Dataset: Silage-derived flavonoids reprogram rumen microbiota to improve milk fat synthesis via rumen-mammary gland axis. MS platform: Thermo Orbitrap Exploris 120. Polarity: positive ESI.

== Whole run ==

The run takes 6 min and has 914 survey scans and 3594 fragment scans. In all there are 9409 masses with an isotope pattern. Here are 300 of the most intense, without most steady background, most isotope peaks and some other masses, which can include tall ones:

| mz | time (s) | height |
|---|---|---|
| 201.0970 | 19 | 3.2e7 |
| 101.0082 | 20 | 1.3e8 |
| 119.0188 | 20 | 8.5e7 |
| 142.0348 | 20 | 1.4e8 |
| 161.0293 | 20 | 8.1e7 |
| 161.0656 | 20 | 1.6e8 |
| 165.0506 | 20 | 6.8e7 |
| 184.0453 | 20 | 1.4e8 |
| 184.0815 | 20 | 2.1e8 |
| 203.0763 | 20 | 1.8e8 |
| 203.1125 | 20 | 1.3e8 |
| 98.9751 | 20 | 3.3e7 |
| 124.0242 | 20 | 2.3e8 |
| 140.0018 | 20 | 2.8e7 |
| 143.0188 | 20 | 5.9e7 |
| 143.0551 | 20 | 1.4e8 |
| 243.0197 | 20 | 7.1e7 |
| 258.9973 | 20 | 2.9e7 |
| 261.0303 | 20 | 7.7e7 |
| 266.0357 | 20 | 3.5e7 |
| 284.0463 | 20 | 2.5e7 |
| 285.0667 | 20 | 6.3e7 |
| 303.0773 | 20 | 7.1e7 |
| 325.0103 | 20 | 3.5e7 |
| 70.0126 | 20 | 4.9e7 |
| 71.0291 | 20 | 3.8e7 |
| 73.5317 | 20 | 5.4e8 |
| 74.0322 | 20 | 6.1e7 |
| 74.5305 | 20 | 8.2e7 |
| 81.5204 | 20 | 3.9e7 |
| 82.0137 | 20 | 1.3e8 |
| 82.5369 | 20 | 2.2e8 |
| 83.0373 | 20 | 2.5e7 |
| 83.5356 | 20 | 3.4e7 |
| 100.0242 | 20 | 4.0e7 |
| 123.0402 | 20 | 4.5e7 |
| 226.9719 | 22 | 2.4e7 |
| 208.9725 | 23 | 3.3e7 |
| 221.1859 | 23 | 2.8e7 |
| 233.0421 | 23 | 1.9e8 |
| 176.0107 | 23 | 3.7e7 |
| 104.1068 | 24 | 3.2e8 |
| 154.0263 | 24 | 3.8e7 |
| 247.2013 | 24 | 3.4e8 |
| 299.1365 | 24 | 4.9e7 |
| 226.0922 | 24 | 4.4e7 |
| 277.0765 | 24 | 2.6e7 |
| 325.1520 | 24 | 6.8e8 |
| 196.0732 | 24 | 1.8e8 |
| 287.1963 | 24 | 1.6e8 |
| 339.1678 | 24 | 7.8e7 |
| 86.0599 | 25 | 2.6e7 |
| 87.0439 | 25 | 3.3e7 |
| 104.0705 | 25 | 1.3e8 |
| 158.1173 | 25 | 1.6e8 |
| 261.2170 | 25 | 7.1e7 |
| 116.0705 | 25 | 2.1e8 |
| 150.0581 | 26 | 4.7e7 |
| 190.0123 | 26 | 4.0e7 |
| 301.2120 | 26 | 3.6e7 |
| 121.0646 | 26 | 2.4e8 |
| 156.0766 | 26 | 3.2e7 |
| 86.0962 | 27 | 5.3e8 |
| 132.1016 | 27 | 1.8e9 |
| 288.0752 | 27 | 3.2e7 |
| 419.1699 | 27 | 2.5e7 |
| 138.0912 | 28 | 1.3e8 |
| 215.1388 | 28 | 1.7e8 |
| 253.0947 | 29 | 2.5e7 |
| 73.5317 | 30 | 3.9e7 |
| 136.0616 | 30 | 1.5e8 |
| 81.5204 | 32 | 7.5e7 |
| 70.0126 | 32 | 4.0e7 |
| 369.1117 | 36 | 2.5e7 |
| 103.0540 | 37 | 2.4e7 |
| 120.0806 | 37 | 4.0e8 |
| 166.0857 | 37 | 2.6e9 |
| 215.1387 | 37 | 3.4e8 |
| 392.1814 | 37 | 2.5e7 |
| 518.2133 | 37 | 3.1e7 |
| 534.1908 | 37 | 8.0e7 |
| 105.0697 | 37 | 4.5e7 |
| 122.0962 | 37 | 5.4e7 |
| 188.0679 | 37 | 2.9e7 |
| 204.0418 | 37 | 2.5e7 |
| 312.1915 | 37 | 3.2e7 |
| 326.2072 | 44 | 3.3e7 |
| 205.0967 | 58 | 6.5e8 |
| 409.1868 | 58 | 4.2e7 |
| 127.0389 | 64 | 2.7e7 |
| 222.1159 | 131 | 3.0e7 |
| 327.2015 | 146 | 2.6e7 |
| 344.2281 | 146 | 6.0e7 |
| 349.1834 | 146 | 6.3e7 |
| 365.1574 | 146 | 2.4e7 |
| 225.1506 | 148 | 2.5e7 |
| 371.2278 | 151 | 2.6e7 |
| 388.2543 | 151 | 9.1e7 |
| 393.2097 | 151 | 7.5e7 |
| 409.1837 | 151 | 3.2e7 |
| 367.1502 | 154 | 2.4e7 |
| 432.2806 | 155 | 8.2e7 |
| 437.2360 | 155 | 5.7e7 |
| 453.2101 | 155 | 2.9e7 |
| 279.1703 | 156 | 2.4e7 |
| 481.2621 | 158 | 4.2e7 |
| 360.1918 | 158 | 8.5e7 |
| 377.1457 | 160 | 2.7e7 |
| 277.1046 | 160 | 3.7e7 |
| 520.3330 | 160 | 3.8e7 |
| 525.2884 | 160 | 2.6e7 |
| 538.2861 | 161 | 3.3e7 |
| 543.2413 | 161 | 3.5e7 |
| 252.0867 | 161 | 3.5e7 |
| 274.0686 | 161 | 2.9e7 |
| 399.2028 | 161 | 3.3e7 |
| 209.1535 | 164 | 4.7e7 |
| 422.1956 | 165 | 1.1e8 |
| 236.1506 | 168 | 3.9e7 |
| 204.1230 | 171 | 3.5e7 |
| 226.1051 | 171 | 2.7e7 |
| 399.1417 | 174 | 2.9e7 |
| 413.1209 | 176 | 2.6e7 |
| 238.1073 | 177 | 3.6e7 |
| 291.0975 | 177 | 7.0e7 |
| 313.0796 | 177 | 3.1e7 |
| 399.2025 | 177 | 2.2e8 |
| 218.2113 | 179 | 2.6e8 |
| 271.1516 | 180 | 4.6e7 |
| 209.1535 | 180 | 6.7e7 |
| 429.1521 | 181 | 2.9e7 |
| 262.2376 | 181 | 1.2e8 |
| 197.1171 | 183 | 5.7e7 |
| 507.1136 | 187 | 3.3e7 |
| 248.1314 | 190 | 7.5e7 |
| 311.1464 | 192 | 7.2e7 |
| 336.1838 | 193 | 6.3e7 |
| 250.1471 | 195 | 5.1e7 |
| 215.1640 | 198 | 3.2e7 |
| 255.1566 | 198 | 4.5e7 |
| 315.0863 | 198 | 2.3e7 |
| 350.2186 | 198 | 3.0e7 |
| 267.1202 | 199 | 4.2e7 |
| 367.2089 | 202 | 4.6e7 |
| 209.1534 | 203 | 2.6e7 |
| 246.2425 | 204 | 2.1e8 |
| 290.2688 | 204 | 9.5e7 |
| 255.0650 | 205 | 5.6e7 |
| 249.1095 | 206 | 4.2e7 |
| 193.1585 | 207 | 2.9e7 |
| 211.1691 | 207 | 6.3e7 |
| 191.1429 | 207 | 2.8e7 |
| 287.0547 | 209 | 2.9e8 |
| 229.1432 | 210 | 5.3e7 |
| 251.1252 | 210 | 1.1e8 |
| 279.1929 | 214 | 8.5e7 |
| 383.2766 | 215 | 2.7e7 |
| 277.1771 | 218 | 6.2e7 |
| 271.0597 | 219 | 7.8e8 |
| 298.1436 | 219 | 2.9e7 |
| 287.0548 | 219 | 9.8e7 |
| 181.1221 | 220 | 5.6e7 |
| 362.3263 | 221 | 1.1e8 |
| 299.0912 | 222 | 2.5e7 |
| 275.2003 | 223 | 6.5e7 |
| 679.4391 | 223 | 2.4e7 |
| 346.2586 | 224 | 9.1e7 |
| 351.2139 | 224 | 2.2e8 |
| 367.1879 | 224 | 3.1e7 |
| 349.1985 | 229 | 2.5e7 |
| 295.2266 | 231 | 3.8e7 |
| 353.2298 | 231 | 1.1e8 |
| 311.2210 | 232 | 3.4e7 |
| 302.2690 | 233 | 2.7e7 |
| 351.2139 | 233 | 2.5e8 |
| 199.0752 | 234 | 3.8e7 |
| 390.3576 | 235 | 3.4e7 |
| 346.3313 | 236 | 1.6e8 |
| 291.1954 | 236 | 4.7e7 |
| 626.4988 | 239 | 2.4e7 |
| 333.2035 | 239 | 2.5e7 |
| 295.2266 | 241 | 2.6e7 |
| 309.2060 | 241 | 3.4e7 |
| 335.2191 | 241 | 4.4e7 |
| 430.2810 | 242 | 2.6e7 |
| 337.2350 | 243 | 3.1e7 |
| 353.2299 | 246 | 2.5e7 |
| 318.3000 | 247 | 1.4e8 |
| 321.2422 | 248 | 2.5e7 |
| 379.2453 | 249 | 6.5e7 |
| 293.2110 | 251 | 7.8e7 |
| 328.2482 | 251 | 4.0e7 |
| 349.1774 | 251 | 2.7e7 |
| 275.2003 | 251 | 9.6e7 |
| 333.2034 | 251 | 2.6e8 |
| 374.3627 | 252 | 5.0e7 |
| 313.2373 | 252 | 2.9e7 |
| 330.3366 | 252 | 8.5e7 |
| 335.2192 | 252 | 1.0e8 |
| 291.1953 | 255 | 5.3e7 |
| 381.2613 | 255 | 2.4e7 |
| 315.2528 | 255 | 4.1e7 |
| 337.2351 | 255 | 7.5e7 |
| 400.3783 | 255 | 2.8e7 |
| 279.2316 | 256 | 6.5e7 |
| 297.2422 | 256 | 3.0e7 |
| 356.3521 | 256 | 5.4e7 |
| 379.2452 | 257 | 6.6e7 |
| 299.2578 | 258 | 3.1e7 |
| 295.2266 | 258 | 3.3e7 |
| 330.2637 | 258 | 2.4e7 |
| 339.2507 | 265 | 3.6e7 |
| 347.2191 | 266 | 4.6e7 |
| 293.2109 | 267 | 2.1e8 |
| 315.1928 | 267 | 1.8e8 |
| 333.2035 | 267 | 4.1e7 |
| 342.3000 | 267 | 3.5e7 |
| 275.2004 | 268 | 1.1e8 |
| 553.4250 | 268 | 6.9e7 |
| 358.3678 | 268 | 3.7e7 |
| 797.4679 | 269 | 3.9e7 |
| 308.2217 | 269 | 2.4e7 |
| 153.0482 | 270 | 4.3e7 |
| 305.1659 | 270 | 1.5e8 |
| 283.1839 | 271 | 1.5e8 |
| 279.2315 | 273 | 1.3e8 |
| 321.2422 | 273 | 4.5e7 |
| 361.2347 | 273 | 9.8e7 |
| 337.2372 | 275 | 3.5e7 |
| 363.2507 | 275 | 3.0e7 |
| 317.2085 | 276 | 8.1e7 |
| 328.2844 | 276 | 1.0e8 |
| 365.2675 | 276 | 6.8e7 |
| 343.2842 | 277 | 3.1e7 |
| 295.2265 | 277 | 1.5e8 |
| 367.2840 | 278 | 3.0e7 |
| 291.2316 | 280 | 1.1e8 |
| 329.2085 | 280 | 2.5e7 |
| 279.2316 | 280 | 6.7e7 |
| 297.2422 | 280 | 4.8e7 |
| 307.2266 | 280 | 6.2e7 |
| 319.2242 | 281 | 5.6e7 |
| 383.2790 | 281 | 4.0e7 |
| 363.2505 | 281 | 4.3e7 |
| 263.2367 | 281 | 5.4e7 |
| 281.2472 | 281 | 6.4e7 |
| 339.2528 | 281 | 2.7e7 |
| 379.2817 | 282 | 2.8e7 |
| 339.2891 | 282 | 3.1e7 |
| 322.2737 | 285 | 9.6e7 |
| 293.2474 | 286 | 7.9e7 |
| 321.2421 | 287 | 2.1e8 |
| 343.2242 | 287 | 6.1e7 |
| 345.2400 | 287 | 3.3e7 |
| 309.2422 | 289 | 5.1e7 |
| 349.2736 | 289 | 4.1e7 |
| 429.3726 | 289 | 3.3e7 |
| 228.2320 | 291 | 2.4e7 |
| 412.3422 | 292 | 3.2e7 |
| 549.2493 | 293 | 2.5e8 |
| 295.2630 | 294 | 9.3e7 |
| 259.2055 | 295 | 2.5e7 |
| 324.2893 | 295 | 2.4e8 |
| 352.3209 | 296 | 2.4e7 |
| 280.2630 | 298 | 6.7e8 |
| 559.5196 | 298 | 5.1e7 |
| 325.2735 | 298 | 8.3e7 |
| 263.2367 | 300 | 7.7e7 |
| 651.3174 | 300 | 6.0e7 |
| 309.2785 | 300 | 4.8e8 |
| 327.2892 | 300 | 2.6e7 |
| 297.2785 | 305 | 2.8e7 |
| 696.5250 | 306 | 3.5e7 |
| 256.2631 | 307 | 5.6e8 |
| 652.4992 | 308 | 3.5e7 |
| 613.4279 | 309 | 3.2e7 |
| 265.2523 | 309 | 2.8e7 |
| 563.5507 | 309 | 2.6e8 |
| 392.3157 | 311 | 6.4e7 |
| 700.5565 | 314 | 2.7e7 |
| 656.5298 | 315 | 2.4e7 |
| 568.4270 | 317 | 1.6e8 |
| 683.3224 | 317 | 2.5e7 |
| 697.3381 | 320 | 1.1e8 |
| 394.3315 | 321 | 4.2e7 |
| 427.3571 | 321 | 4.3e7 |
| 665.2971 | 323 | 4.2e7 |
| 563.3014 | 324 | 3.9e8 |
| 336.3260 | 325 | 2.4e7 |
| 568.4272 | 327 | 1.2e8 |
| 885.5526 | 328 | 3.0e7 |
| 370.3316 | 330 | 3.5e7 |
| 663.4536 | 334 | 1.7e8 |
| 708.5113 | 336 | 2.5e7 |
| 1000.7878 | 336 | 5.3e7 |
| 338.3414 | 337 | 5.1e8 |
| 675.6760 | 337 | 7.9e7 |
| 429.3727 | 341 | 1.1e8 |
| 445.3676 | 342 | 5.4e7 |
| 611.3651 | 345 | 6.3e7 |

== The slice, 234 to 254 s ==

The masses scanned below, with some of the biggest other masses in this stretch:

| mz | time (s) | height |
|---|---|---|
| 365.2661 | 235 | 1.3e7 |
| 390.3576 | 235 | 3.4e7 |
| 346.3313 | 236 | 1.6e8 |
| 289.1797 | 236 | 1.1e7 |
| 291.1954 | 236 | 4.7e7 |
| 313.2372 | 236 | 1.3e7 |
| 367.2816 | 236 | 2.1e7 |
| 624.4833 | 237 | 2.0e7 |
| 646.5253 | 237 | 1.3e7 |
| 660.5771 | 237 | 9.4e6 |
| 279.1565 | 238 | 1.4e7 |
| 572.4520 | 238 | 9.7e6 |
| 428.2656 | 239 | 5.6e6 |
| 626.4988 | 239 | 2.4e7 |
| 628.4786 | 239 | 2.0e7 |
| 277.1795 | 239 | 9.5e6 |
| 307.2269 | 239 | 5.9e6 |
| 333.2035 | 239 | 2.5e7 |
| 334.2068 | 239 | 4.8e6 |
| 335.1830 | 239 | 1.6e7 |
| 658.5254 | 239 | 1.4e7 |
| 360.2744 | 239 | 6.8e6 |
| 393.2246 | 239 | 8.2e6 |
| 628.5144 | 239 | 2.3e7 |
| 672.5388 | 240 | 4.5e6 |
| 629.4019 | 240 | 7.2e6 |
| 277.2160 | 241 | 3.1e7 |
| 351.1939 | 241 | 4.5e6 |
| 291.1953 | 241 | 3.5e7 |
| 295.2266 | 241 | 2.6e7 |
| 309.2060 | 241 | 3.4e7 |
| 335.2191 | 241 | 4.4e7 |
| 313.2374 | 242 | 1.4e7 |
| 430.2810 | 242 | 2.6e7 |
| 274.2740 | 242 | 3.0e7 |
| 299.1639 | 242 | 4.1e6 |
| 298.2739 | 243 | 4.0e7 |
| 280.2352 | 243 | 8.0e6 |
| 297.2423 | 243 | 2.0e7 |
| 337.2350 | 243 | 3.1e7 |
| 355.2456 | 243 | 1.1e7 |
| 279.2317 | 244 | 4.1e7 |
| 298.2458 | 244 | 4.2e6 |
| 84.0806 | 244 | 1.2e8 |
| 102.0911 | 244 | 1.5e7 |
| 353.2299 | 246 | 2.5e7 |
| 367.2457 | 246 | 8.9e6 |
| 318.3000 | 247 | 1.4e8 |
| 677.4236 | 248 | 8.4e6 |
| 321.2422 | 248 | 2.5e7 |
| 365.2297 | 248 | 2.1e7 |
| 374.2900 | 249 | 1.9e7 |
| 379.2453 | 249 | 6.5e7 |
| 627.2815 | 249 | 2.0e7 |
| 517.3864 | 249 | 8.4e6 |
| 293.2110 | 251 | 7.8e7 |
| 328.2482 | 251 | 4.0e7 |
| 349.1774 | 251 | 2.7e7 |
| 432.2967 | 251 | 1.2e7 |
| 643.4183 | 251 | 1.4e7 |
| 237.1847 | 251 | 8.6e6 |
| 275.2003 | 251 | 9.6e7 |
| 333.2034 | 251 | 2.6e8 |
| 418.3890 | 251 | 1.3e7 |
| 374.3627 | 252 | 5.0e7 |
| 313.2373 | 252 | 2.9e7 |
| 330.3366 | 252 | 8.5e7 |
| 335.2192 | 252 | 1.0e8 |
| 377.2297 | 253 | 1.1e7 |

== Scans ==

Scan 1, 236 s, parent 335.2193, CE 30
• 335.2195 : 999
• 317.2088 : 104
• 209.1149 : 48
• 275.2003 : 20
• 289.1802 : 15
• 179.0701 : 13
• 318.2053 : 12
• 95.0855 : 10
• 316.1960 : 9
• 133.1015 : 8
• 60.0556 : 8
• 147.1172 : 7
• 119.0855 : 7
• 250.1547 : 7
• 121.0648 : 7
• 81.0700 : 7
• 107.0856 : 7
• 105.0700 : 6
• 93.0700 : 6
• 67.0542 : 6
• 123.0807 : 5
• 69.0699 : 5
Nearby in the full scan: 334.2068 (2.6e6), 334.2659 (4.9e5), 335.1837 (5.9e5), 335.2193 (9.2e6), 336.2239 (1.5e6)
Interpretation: The ion is C18H32NaO4+. Another ion of the same compound would help confirm this.
Annotated peaks: 335.2195: precursor; 317.2088: C18H30NaO3+ loss of H2O; 275.2003: C18H27O2+; 209.1149: C10H18NaO3+ loss of C8H14O; 147.1172: C11H15+; 133.1015: C10H13+; 123.0807: C8H11O+; 121.0648: C8H9O+; 119.0855: C9H11+; 107.0856: C8H11+; 105.0700: C8H9+; 95.0855: C7H11+; 93.0700: C7H9+; 81.0700: C6H9+; 69.0699: C5H9+; 67.0542: C5H7+

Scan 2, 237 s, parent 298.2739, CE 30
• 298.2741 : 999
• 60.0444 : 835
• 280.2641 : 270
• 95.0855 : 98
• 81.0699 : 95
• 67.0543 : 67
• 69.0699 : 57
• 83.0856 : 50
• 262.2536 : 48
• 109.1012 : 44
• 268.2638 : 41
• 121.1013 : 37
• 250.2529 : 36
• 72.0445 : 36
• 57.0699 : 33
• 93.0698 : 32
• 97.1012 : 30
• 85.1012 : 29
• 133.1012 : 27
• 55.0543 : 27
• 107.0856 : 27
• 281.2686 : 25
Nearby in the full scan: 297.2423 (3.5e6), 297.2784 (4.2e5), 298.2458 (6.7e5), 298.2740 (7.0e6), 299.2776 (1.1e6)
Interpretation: Level 3: related to the [M+H]+ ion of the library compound, CCCCCCCCCCCCCCCC(=O)NCC(C)O, with -CH4 (-16.0313 Da). So [M+H]+ of C18H35NO2. The link is tentative.
Annotated peaks: 298.2741: precursor; 280.2641: C18H34NO+ loss of H2O; 109.1012: C8H13+ loss of C10H23NO2; 107.0856: C8H11+; 97.1012: C7H13+; 95.0855: C7H11+; 93.0698: C7H9+; 85.1012: C6H13+; 83.0856: C6H11+; 81.0699: C6H9+; 69.0699: C5H9+; 67.0543: C5H7+; 60.0444: C2H6NO+

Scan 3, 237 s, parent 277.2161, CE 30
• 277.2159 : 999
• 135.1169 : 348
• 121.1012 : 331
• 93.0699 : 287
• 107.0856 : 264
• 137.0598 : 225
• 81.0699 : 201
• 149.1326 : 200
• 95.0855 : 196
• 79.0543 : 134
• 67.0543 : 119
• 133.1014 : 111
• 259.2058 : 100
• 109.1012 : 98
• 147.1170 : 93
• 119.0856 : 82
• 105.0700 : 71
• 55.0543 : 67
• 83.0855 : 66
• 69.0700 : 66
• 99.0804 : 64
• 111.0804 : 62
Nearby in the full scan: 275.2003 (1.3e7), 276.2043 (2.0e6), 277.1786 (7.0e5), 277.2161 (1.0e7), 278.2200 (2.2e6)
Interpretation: The ion is C18H29O2+.
Annotated peaks: 277.2159: precursor; 259.2058: C18H27O+ loss of H2O; 149.1326: C11H17+ loss of C7H12O2; 147.1170: C11H15+ loss of C7H14O2; 137.0598: C8H9O2+ loss of C10H20; 135.1169: C10H15+ loss of C8H14O2; 133.1014: C10H13+ loss of C8H16O2; 121.1012: C9H13+ loss of C9H16O2; 119.0856: C9H11+ loss of C9H18O2; 111.0804: C7H11O+ loss of C11H18O; 109.1012: C8H13+ loss of C10H16O2; 107.0856: C8H11+ loss of C10H18O2; 105.0700: C8H9+ loss of C10H20O2; 99.0804: C6H11O+ loss of C12H18O; 95.0855: C7H11+ loss of C11H18O2; 93.0699: C7H9+ loss of C11H20O2; 83.0855: C6H11+ loss of C12H18O2; 81.0699: C6H9+ loss of C12H20O2; 79.0543: C6H7+ loss of C12H22O2; 69.0700: C5H9+; 67.0543: C5H7+; 55.0543: C4H7+

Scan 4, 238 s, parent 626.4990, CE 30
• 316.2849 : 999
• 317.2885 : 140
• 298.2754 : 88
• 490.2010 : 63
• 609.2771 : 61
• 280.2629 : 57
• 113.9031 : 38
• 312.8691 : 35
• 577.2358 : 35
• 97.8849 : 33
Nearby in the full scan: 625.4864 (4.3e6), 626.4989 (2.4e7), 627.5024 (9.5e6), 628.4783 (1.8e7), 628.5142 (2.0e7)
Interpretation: Tentative formulas, best first: C36H68NO7+, score 0.50. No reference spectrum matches.

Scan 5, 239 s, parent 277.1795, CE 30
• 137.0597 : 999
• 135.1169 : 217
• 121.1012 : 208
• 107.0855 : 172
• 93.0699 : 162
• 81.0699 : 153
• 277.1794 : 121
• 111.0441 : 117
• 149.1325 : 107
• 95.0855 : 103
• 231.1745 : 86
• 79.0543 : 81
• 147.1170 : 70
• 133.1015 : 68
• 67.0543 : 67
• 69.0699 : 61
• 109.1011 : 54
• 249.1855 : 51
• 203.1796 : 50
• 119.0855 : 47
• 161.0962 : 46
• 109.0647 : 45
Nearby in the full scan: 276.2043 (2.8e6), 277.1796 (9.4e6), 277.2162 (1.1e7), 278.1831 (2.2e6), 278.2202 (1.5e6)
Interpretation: The ion is C17H25O3+.
Annotated peaks: 277.1794: precursor; 249.1855: C16H25O2+ loss of CO; 231.1745: C16H23O+ loss of CH2O2; 203.1796: C15H23+ loss of C2H2O3; 161.0962: C11H13O+ loss of C6H12O2; 149.1325: C11H17+ loss of C6H8O3; 147.1170: C11H15+ loss of C6H10O3; 137.0597: C8H9O2+ loss of C9H16O; 135.1169: C10H15+ loss of C7H10O3; 133.1015: C10H13+ loss of C7H12O3; 121.1012: C9H13+ loss of C8H12O3; 119.0855: C9H11+ loss of C8H14O3; 111.0441: C6H7O2+ loss of C11H18O; 109.1011: C8H13+ loss of C9H12O3; 109.0647: C7H9O+ loss of C10H16O2; 107.0855: C8H11+ loss of C9H14O3; 95.0855: C7H11+ loss of C10H14O3; 93.0699: C7H9+ loss of C10H16O3; 81.0699: C6H9+ loss of C11H16O3; 79.0543: C6H7+ loss of C11H18O3; 69.0699: C5H9+; 67.0543: C5H7+

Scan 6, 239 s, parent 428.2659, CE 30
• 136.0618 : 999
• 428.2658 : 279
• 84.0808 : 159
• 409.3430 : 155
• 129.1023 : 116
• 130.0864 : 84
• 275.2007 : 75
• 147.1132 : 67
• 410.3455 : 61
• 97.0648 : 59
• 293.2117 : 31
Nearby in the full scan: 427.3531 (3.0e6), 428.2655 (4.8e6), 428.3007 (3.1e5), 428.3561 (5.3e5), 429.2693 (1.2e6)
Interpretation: Fragments with one fitting formula: 147.1132 C6H15N2O2+, 136.0618 C5H6N5+, 130.0864 C6H12NO2+, 129.1023 C6H13N2O+, 97.0648 C6H9O+, 84.0808 C5H10N+. Tentative formulas, best first: C23H34N5O3+, score 0.32. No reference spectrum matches.

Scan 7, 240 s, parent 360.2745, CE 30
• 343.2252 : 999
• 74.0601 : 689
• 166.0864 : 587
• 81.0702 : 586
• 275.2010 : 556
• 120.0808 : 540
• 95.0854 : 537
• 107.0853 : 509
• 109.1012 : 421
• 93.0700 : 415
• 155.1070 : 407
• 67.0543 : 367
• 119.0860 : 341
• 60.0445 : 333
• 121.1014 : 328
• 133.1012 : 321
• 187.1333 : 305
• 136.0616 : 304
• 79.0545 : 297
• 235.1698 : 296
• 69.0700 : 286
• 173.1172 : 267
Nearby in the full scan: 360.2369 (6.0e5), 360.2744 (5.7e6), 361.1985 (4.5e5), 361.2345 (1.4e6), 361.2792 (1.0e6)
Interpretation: The ion is C19H38NO5+.
Annotated peaks: 275.2010: C18H27O2+; 187.1333: C10H19O3+ loss of C9H19NO2; 173.1172: C9H17O3+ loss of C10H21NO2; 166.0864: C9H12NO2+; 155.1070: C9H15O2+; 133.1012: C10H13+; 121.1014: C9H13+; 119.0860: C9H11+; 109.1012: C8H13+; 107.0853: C8H11+; 95.0854: C7H11+; 93.0700: C7H9+; 81.0702: C6H9+; 79.0545: C6H7+; 69.0700: C5H9+; 67.0543: C5H7+

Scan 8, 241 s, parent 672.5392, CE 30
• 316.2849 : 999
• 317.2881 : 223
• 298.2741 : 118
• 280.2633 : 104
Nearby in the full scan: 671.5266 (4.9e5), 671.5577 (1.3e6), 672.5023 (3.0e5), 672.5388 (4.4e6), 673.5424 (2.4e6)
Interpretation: Tentative composition C38H74NO8+. A better scan would help confirm this.
Annotated peaks: 316.2849: C18H38NO3+; 298.2741: C18H36NO2+; 280.2633: C18H34NO+

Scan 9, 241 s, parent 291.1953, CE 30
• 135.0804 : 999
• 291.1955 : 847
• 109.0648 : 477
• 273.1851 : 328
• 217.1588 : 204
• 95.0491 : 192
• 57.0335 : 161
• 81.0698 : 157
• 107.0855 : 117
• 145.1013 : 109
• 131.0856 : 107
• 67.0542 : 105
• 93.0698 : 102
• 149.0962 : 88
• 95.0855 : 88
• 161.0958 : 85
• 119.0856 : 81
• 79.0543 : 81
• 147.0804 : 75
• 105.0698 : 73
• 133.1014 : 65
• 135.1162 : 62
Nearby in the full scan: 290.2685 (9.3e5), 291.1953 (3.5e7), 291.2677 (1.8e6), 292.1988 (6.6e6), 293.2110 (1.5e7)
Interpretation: Level 3: related to the [M+H]+ ion of 8-[3-oxo-2-[(E)-pent-2-enyl]cyclopenten-1-yl]octanoic acid, CCC=CCC1=C(CCCCCCCC(=O)O)CCC1=O, with -H2 (-2.0157 Da). Formula C18H26O3, [M+H]+. Treat the relationship as a lead only.
Annotated peaks: 291.1955: precursor; 273.1851: C18H25O2+ loss of H2O; 161.0958: C11H13O+ loss of C7H14O2; 149.0962: C10H13O+ loss of C8H14O2; 147.0804: C10H11O+ loss of C8H16O2; 145.1013: C11H13+ loss of C7H14O3; 135.1162: C10H15+ loss of C8H12O3; 135.0804: C9H11O+ loss of C9H16O2; 133.1014: C10H13+ loss of C8H14O3; 131.0856: C10H11+ loss of C8H16O3; 119.0856: C9H11+ loss of C9H16O3; 109.0648: C7H9O+ loss of C11H18O2; 107.0855: C8H11+ loss of C10H16O3; 105.0698: C8H9+ loss of C10H18O3; 95.0855: C7H11+ loss of C11H16O3; 95.0491: C6H7O+ loss of C12H20O2; 93.0698: C7H9+ loss of C11H18O3; 81.0698: C6H9+; 79.0543: C6H7+

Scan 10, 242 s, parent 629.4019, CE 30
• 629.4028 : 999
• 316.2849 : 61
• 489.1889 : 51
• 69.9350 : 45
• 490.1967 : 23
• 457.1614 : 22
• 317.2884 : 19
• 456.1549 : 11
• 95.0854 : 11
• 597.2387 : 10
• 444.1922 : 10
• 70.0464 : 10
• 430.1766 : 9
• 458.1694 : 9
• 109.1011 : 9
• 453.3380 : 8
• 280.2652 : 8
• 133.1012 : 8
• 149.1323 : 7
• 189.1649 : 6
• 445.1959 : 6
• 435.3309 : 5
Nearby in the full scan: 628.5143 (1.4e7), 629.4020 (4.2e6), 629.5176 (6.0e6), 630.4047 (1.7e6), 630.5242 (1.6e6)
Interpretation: The ion is C35H58NaO8+. Another ion of the same compound would help confirm this. The spectrum may be mixed.

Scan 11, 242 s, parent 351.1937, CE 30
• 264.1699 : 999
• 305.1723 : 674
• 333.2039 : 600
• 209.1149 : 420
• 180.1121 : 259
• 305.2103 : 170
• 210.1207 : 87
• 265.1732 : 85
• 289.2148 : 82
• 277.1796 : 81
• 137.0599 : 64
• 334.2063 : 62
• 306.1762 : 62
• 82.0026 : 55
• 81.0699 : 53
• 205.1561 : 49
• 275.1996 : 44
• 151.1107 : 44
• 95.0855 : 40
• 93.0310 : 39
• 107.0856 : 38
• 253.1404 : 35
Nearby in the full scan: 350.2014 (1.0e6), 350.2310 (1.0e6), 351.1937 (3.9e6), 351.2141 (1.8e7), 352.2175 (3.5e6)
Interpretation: Appears at about the same time as scan 1, and together they fit one molecule, C18H32O4, as [M+Na]+ there and [M+K]+ here. So this ion is probably C18H32KO4+.

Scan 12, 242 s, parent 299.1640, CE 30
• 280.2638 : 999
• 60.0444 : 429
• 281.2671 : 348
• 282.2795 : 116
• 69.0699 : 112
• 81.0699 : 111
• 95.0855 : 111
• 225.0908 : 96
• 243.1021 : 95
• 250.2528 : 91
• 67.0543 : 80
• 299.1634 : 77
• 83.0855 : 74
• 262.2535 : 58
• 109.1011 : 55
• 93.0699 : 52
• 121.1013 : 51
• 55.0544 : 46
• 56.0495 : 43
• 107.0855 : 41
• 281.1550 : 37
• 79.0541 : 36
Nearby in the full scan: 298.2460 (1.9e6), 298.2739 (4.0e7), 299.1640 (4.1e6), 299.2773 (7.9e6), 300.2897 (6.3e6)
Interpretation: Tentative composition C19H23O3+. Much of the strong signal is not assigned to this ion. The spectrum may be mixed.

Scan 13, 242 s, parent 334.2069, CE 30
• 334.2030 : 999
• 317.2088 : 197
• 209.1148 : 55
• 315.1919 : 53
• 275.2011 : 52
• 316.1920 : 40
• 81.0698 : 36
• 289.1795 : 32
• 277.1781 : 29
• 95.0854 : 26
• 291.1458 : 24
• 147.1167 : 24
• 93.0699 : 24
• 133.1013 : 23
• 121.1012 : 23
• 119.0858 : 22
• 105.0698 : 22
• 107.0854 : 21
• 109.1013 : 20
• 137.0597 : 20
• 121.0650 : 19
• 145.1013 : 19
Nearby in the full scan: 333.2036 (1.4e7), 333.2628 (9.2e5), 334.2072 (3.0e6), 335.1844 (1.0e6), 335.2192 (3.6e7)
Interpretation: Tentative composition C18H30NaO4+. The selected precursor is its M+1 isotope peak.

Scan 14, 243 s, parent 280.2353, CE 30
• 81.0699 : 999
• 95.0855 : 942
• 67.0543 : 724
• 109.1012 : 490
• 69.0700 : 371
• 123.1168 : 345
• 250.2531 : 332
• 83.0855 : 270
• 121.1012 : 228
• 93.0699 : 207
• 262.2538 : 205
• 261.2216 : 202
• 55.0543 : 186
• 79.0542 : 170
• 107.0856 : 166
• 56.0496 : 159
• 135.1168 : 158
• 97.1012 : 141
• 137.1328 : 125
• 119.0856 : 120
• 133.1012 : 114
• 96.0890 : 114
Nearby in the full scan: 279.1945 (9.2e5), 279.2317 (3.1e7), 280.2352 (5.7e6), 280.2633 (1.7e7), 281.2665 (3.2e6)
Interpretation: The ion is C18H31O2+. The selected precursor is its M+1 isotope peak. The spectrum may be mixed.

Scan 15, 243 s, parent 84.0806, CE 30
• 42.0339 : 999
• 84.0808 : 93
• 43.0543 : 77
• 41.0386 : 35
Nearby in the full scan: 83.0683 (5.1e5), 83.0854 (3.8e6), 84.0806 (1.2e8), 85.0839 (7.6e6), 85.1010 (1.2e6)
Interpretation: The ion is C5H10N+. Likely class: Organonitrogen compounds.
Annotated peaks: 84.0808: precursor; 43.0543: C3H7+ loss of C2H3N; 42.0339: C2H4N+ loss of C3H6

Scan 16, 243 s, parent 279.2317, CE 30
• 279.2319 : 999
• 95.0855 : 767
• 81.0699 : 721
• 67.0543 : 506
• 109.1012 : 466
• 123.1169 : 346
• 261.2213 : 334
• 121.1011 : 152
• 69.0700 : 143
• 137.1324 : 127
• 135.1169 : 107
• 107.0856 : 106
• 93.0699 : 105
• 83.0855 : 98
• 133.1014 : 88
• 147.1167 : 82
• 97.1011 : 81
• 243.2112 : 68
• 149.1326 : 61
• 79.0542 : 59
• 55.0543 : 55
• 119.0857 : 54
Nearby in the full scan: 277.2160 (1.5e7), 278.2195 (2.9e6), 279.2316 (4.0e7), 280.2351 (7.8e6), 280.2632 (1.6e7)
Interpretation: The ion is C18H31O2+.
Annotated peaks: 279.2319: precursor; 261.2213: C18H29O+ loss of H2O; 243.2112: C18H27+ loss of 2 H2O; 149.1326: C11H17+ loss of C7H14O2; 147.1167: C11H15+ loss of C7H16O2; 137.1324: C10H17+ loss of C8H14O2; 135.1169: C10H15+ loss of C8H16O2; 133.1014: C10H13+ loss of C8H18O2; 123.1169: C9H15+ loss of C9H16O2; 121.1011: C9H13+ loss of C9H18O2; 119.0857: C9H11+ loss of C9H20O2; 109.1012: C8H13+ loss of C10H18O2; 107.0856: C8H11+ loss of C10H20O2; 97.1011: C7H13+ loss of C11H18O2; 95.0855: C7H11+ loss of C11H20O2; 93.0699: C7H9+ loss of C11H22O2; 83.0855: C6H11+ loss of C12H20O2; 81.0699: C6H9+ loss of C12H22O2; 79.0542: C6H7+; 69.0700: C5H9+; 67.0543: C5H7+; 55.0543: C4H7+

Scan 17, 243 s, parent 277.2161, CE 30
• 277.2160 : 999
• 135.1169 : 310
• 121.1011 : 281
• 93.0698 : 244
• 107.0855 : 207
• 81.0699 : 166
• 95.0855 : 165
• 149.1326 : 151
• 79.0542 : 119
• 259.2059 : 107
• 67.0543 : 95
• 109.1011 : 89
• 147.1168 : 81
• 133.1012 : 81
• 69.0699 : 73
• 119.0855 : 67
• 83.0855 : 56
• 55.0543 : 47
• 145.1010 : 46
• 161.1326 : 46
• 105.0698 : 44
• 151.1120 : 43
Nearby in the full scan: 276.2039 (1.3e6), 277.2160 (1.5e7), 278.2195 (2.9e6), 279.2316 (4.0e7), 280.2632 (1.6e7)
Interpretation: The ion is C18H29O2+.
Annotated peaks: 277.2160: precursor; 259.2059: C18H27O+ loss of H2O; 161.1326: C12H17+ loss of C6H12O2; 151.1120: C10H15O+ loss of C8H14O; 149.1326: C11H17+ loss of C7H12O2; 147.1168: C11H15+ loss of C7H14O2; 145.1010: C11H13+ loss of C7H16O2; 135.1169: C10H15+ loss of C8H14O2; 133.1012: C10H13+ loss of C8H16O2; 121.1011: C9H13+ loss of C9H16O2; 119.0855: C9H11+ loss of C9H18O2; 109.1011: C8H13+ loss of C10H16O2; 107.0855: C8H11+ loss of C10H18O2; 105.0698: C8H9+ loss of C10H20O2; 95.0855: C7H11+ loss of C11H18O2; 93.0698: C7H9+ loss of C11H20O2; 83.0855: C6H11+ loss of C12H18O2; 81.0699: C6H9+ loss of C12H20O2; 79.0542: C6H7+ loss of C12H22O2; 69.0699: C5H9+; 67.0543: C5H7+; 55.0543: C4H7+

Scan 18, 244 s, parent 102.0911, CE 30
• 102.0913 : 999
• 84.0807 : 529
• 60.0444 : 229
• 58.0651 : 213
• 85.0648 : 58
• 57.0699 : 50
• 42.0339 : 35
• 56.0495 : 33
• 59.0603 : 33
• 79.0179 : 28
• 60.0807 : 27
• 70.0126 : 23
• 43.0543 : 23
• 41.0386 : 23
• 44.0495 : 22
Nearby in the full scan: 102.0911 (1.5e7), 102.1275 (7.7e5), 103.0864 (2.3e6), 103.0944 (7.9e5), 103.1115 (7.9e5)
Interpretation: The ion is C5H12NO+.
Annotated peaks: 102.0913: precursor; 85.0648: C5H9O+ loss of NH3; 84.0807: C5H10N+ loss of H2O; 60.0807: C3H10N+ loss of C2H2O; 60.0444: C2H6NO+ loss of C3H6; 58.0651: C3H8N+ loss of C2H4O; 57.0699: C4H9+ loss of CH3NO; 56.0495: C3H6N+ loss of C2H6O; 44.0495: C2H6N+ loss of C3H6O; 43.0543: C3H7+ loss of C2H5NO; 42.0339: C2H4N+ loss of C3H8O; 41.0386: C3H5+ loss of C2H7NO

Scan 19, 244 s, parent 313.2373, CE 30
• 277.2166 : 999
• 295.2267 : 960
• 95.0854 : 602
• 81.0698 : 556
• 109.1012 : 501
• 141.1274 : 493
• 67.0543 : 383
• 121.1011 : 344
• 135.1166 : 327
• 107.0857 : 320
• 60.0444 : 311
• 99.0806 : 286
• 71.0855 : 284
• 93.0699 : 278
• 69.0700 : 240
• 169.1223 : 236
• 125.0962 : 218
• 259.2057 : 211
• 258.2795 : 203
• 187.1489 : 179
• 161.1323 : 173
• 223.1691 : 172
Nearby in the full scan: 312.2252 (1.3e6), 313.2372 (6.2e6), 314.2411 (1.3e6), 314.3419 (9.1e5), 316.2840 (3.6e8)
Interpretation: Comes out with scan 1, and together they fit one molecule, C18H32O4, as [M+Na]+ there and [M+H]+ here. The ion is then C18H33O4+.
Annotated peaks: 295.2267: C18H31O3+ loss of H2O; 277.2166: C18H29O2+ loss of 2 H2O; 259.2057: C18H27O+ loss of 3 H2O; 223.1691: C14H23O2+ loss of C4H10O2; 169.1223: C10H17O2+ loss of C8H16O2; 161.1323: C12H17+; 141.1274: C9H17O+ loss of C9H16O3; 135.1166: C10H15+ loss of C8H18O4; 125.0962: C8H13O+ loss of C10H20O3; 121.1011: C9H13+ loss of C9H20O4; 109.1012: C8H13+; 107.0857: C8H11+; 99.0806: C6H11O+; 95.0854: C7H11+; 93.0699: C7H9+; 81.0698: C6H9+; 71.0855: C5H11+; 69.0700: C5H9+; 67.0543: C5H7+

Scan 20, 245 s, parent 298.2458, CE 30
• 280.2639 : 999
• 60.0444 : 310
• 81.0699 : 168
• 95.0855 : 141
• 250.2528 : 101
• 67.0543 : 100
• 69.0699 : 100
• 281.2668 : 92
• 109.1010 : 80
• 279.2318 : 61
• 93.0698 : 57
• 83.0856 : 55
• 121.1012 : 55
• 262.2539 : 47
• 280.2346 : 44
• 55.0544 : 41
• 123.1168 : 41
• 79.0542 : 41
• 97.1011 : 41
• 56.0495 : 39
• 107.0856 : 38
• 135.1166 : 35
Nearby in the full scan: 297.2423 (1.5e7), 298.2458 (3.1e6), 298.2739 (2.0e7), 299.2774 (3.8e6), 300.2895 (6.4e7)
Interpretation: The ion is C18H33O3+. The selected precursor is its M+1 isotope peak. The spectrum may be mixed.

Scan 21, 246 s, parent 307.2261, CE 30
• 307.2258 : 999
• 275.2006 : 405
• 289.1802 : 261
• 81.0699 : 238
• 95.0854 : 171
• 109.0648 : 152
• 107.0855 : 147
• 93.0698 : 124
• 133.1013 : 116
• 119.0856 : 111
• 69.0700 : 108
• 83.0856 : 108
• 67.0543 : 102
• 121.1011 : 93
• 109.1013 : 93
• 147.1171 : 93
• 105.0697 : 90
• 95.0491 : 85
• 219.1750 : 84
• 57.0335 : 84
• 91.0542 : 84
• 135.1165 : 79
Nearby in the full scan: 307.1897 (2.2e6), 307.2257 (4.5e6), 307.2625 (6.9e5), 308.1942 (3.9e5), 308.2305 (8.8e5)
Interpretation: The ion is C19H31O3+.
Annotated peaks: 307.2258: precursor; 275.2006: C18H27O2+ loss of CH4O; 219.1750: C15H23O+ loss of C4H8O2; 147.1171: C11H15+ loss of C8H16O3; 135.1165: C10H15+ loss of C9H16O3; 133.1013: C10H13+ loss of C9H18O3; 121.1011: C9H13+ loss of C10H18O3; 119.0856: C9H11+ loss of C10H20O3; 109.1013: C8H13+ loss of C11H18O3; 109.0648: C7H9O+ loss of C12H22O2; 107.0855: C8H11+; 105.0697: C8H9+; 95.0854: C7H11+; 95.0491: C6H7O+; 93.0698: C7H9+; 91.0542: C7H7+; 83.0856: C6H11+; 81.0699: C6H9+; 69.0700: C5H9+; 67.0543: C5H7+; 57.0335: C3H5O+

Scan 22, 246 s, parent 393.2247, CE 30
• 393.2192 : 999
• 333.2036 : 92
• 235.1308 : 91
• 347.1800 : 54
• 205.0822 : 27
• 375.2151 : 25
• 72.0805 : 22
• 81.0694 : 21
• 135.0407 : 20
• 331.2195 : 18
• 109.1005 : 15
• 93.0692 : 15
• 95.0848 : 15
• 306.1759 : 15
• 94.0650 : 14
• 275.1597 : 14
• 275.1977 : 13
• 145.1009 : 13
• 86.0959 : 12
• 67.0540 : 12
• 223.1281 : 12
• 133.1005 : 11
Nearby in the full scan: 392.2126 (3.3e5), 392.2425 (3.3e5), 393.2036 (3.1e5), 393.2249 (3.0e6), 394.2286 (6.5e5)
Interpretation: Precursor loses H2O to 375.2151, C2H4O2 to 333.2036. Fragments with one fitting formula: 145.1009 C11H13+, 94.0650 C6H8N+, 86.0959 C5H12N+, 81.0694 C6H9+, 72.0805 C4H10N+, 67.0540 C5H7+. No confident formula. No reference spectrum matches.

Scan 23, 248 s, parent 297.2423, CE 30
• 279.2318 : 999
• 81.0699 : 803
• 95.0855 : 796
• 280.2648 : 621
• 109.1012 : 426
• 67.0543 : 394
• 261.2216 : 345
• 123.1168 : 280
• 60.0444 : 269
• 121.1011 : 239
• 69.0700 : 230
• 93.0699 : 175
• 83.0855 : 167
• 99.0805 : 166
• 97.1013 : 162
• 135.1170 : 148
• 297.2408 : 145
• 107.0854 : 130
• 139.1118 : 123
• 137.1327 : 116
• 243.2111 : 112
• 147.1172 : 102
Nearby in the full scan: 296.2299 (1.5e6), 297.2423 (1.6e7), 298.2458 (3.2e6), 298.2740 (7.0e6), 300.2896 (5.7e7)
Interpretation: The ion is C18H33O3+.
Annotated peaks: 297.2408: precursor; 279.2318: C18H31O2+ loss of H2O; 261.2216: C18H29O+ loss of 2 H2O; 243.2111: C18H27+ loss of 3 H2O; 147.1172: C11H15+; 139.1118: C9H15O+ loss of C9H18O2; 137.1327: C10H17+ loss of C8H16O3; 135.1170: C10H15+ loss of C8H18O3; 123.1168: C9H15+ loss of C9H18O3; 121.1011: C9H13+ loss of C9H20O3; 109.1012: C8H13+ loss of C10H20O3; 107.0854: C8H11+ loss of C10H22O3; 99.0805: C6H11O+ loss of C12H22O2; 97.1013: C7H13+; 95.0855: C7H11+; 93.0699: C7H9+; 83.0855: C6H11+; 81.0699: C6H9+; 69.0700: C5H9+; 67.0543: C5H7+

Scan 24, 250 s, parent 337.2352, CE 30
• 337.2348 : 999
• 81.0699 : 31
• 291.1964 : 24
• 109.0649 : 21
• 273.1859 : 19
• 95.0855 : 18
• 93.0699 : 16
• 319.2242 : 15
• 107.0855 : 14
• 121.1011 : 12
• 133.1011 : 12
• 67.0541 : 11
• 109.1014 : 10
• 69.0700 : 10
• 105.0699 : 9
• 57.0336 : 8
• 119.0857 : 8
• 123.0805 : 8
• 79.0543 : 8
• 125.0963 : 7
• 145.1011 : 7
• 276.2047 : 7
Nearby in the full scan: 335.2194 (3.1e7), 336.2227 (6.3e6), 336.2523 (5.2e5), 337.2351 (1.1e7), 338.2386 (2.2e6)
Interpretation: Tentative composition C18H34NaO4+. This spectrum alone may not be enough to confirm it.
Annotated peaks: 337.2348: precursor; 319.2242: C18H32NaO3+ loss of H2O; 145.1011: C11H13+; 133.1011: C10H13+; 125.0963: C8H13O+; 123.0805: C8H11O+; 121.1011: C9H13+; 119.0857: C9H11+; 109.1014: C8H13+; 109.0649: C7H9O+; 107.0855: C8H11+; 105.0699: C8H9+; 95.0855: C7H11+; 93.0699: C7H9+; 81.0699: C6H9+; 79.0543: C6H7+; 69.0700: C5H9+; 67.0541: C5H7+; 57.0336: C3H5O+

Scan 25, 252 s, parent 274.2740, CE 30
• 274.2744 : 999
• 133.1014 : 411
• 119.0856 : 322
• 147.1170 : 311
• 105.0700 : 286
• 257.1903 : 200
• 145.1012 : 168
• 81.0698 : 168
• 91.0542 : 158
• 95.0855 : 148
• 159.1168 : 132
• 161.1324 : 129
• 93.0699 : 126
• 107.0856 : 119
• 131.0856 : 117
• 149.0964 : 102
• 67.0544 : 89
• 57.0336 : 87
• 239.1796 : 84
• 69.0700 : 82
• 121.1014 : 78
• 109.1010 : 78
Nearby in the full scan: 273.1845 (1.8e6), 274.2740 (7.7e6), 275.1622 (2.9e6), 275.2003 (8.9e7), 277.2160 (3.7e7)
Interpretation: Ion C16H36NO2+, likely [M+NH4]+ of C16H32O2; structure open.

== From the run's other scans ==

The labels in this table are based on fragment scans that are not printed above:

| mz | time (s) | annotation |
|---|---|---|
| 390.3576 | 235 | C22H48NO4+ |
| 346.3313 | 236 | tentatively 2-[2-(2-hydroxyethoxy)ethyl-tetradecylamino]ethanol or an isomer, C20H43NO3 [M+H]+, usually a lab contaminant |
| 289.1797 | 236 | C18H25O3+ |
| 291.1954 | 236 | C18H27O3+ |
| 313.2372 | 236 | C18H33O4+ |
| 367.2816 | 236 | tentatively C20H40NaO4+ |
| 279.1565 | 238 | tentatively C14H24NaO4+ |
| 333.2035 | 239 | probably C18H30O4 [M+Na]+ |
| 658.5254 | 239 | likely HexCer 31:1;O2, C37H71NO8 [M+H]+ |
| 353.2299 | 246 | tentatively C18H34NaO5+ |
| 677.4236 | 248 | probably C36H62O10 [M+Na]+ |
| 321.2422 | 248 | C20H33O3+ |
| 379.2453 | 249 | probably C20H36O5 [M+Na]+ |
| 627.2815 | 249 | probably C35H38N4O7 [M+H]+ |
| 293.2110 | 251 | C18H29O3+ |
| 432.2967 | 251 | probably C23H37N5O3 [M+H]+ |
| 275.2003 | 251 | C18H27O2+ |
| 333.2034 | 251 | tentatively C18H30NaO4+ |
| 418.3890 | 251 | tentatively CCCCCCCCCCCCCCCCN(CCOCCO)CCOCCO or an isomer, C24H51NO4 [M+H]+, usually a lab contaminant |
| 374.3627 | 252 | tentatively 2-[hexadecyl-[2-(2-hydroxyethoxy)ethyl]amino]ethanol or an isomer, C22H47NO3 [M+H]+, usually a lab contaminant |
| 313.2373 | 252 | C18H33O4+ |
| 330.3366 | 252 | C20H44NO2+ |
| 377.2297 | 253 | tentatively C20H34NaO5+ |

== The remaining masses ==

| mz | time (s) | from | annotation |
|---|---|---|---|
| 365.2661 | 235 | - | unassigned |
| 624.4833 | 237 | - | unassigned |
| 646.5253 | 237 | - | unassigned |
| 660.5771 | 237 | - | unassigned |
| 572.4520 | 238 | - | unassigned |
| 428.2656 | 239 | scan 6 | unassigned |
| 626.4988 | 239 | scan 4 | unassigned |
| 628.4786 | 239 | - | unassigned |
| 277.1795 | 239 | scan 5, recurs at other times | C17H25O3+ (perhaps background, or a peak's tail) |
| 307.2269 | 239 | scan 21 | C19H31O3+ |
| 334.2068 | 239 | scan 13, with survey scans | probably an isotope peak of 333.2035 |
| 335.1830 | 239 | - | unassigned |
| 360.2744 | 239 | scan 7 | C19H38NO5+ |
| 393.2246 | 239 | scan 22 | unassigned |
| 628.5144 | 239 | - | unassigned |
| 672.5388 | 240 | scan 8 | tentatively C38H74NO8+ |
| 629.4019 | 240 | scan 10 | probably C35H58NaO8+ (the spectrum may be mixed) |
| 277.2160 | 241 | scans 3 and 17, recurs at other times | C18H29O2+ (perhaps background, or a peak's tail) |
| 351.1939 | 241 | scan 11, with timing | probably [M+K]+ of the molecule that gives 335.2191 (C18H32O4) |
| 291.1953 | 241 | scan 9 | probably C18H26O3 [M+H]+ |
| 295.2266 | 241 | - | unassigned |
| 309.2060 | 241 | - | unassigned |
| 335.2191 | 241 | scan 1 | probably C18H32NaO4+, which with 313.2374 and 351.1939 fits [M+Na]+ of C18H32O4 |
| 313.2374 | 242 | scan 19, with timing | probably [M+H]+ of the molecule that gives 335.2191 (C18H32O4) |
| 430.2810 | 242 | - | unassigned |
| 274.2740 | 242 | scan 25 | probably C16H32O2 [M+NH4]+ |
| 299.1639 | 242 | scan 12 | tentatively C19H23O3+ (the spectrum may be mixed) |
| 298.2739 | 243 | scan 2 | probably C18H35NO2 [M+H]+ |
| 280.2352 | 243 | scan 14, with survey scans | probably an isotope peak of 279.2317 |
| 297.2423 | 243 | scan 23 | C18H33O3+ |
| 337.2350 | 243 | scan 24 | tentatively C18H34NaO4+ |
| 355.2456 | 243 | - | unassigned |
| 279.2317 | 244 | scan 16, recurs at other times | C18H31O2+ (perhaps background, or a peak's tail) |
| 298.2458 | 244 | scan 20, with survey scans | probably an isotope peak of 297.2423 |
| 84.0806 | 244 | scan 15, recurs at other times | C5H10N+ (perhaps background, or a peak's tail) |
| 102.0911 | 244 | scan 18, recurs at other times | C5H12NO+ (perhaps background, or a peak's tail) |
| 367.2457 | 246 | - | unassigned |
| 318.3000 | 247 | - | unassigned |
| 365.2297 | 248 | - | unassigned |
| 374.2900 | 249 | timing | probably [M+NH4]+ of the molecule that gives 379.2453 (C20H36O5) |
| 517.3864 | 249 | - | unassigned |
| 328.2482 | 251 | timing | probably [M+NH4]+ of the molecule that gives 333.2034 (tentatively C18H30O4) |
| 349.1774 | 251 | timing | probably [M+K]+ of the molecule that gives 333.2034 (tentatively C18H30O4) |
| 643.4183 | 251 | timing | probably [2M+Na]+ of the molecule that gives 333.2034 (tentatively C18H30O4) |
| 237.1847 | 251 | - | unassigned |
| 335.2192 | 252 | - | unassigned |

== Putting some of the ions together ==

- At 241 s, 3 masses probably come from one molecule, C18H32O4: 335.2191 [M+Na]+, 313.2374 [M+H]+ and 351.1939 [M+K]+.
- At 249 s, 2 masses probably come from one molecule, C20H36O5: 379.2453 [M+Na]+ and 374.2900 [M+NH4]+.
- At 251 s, 4 masses probably come from one molecule, C18H30O4: 333.2034 [M+Na]+, 328.2482 [M+NH4]+, 349.1774 [M+K]+ and 643.4183 [2M+Na]+.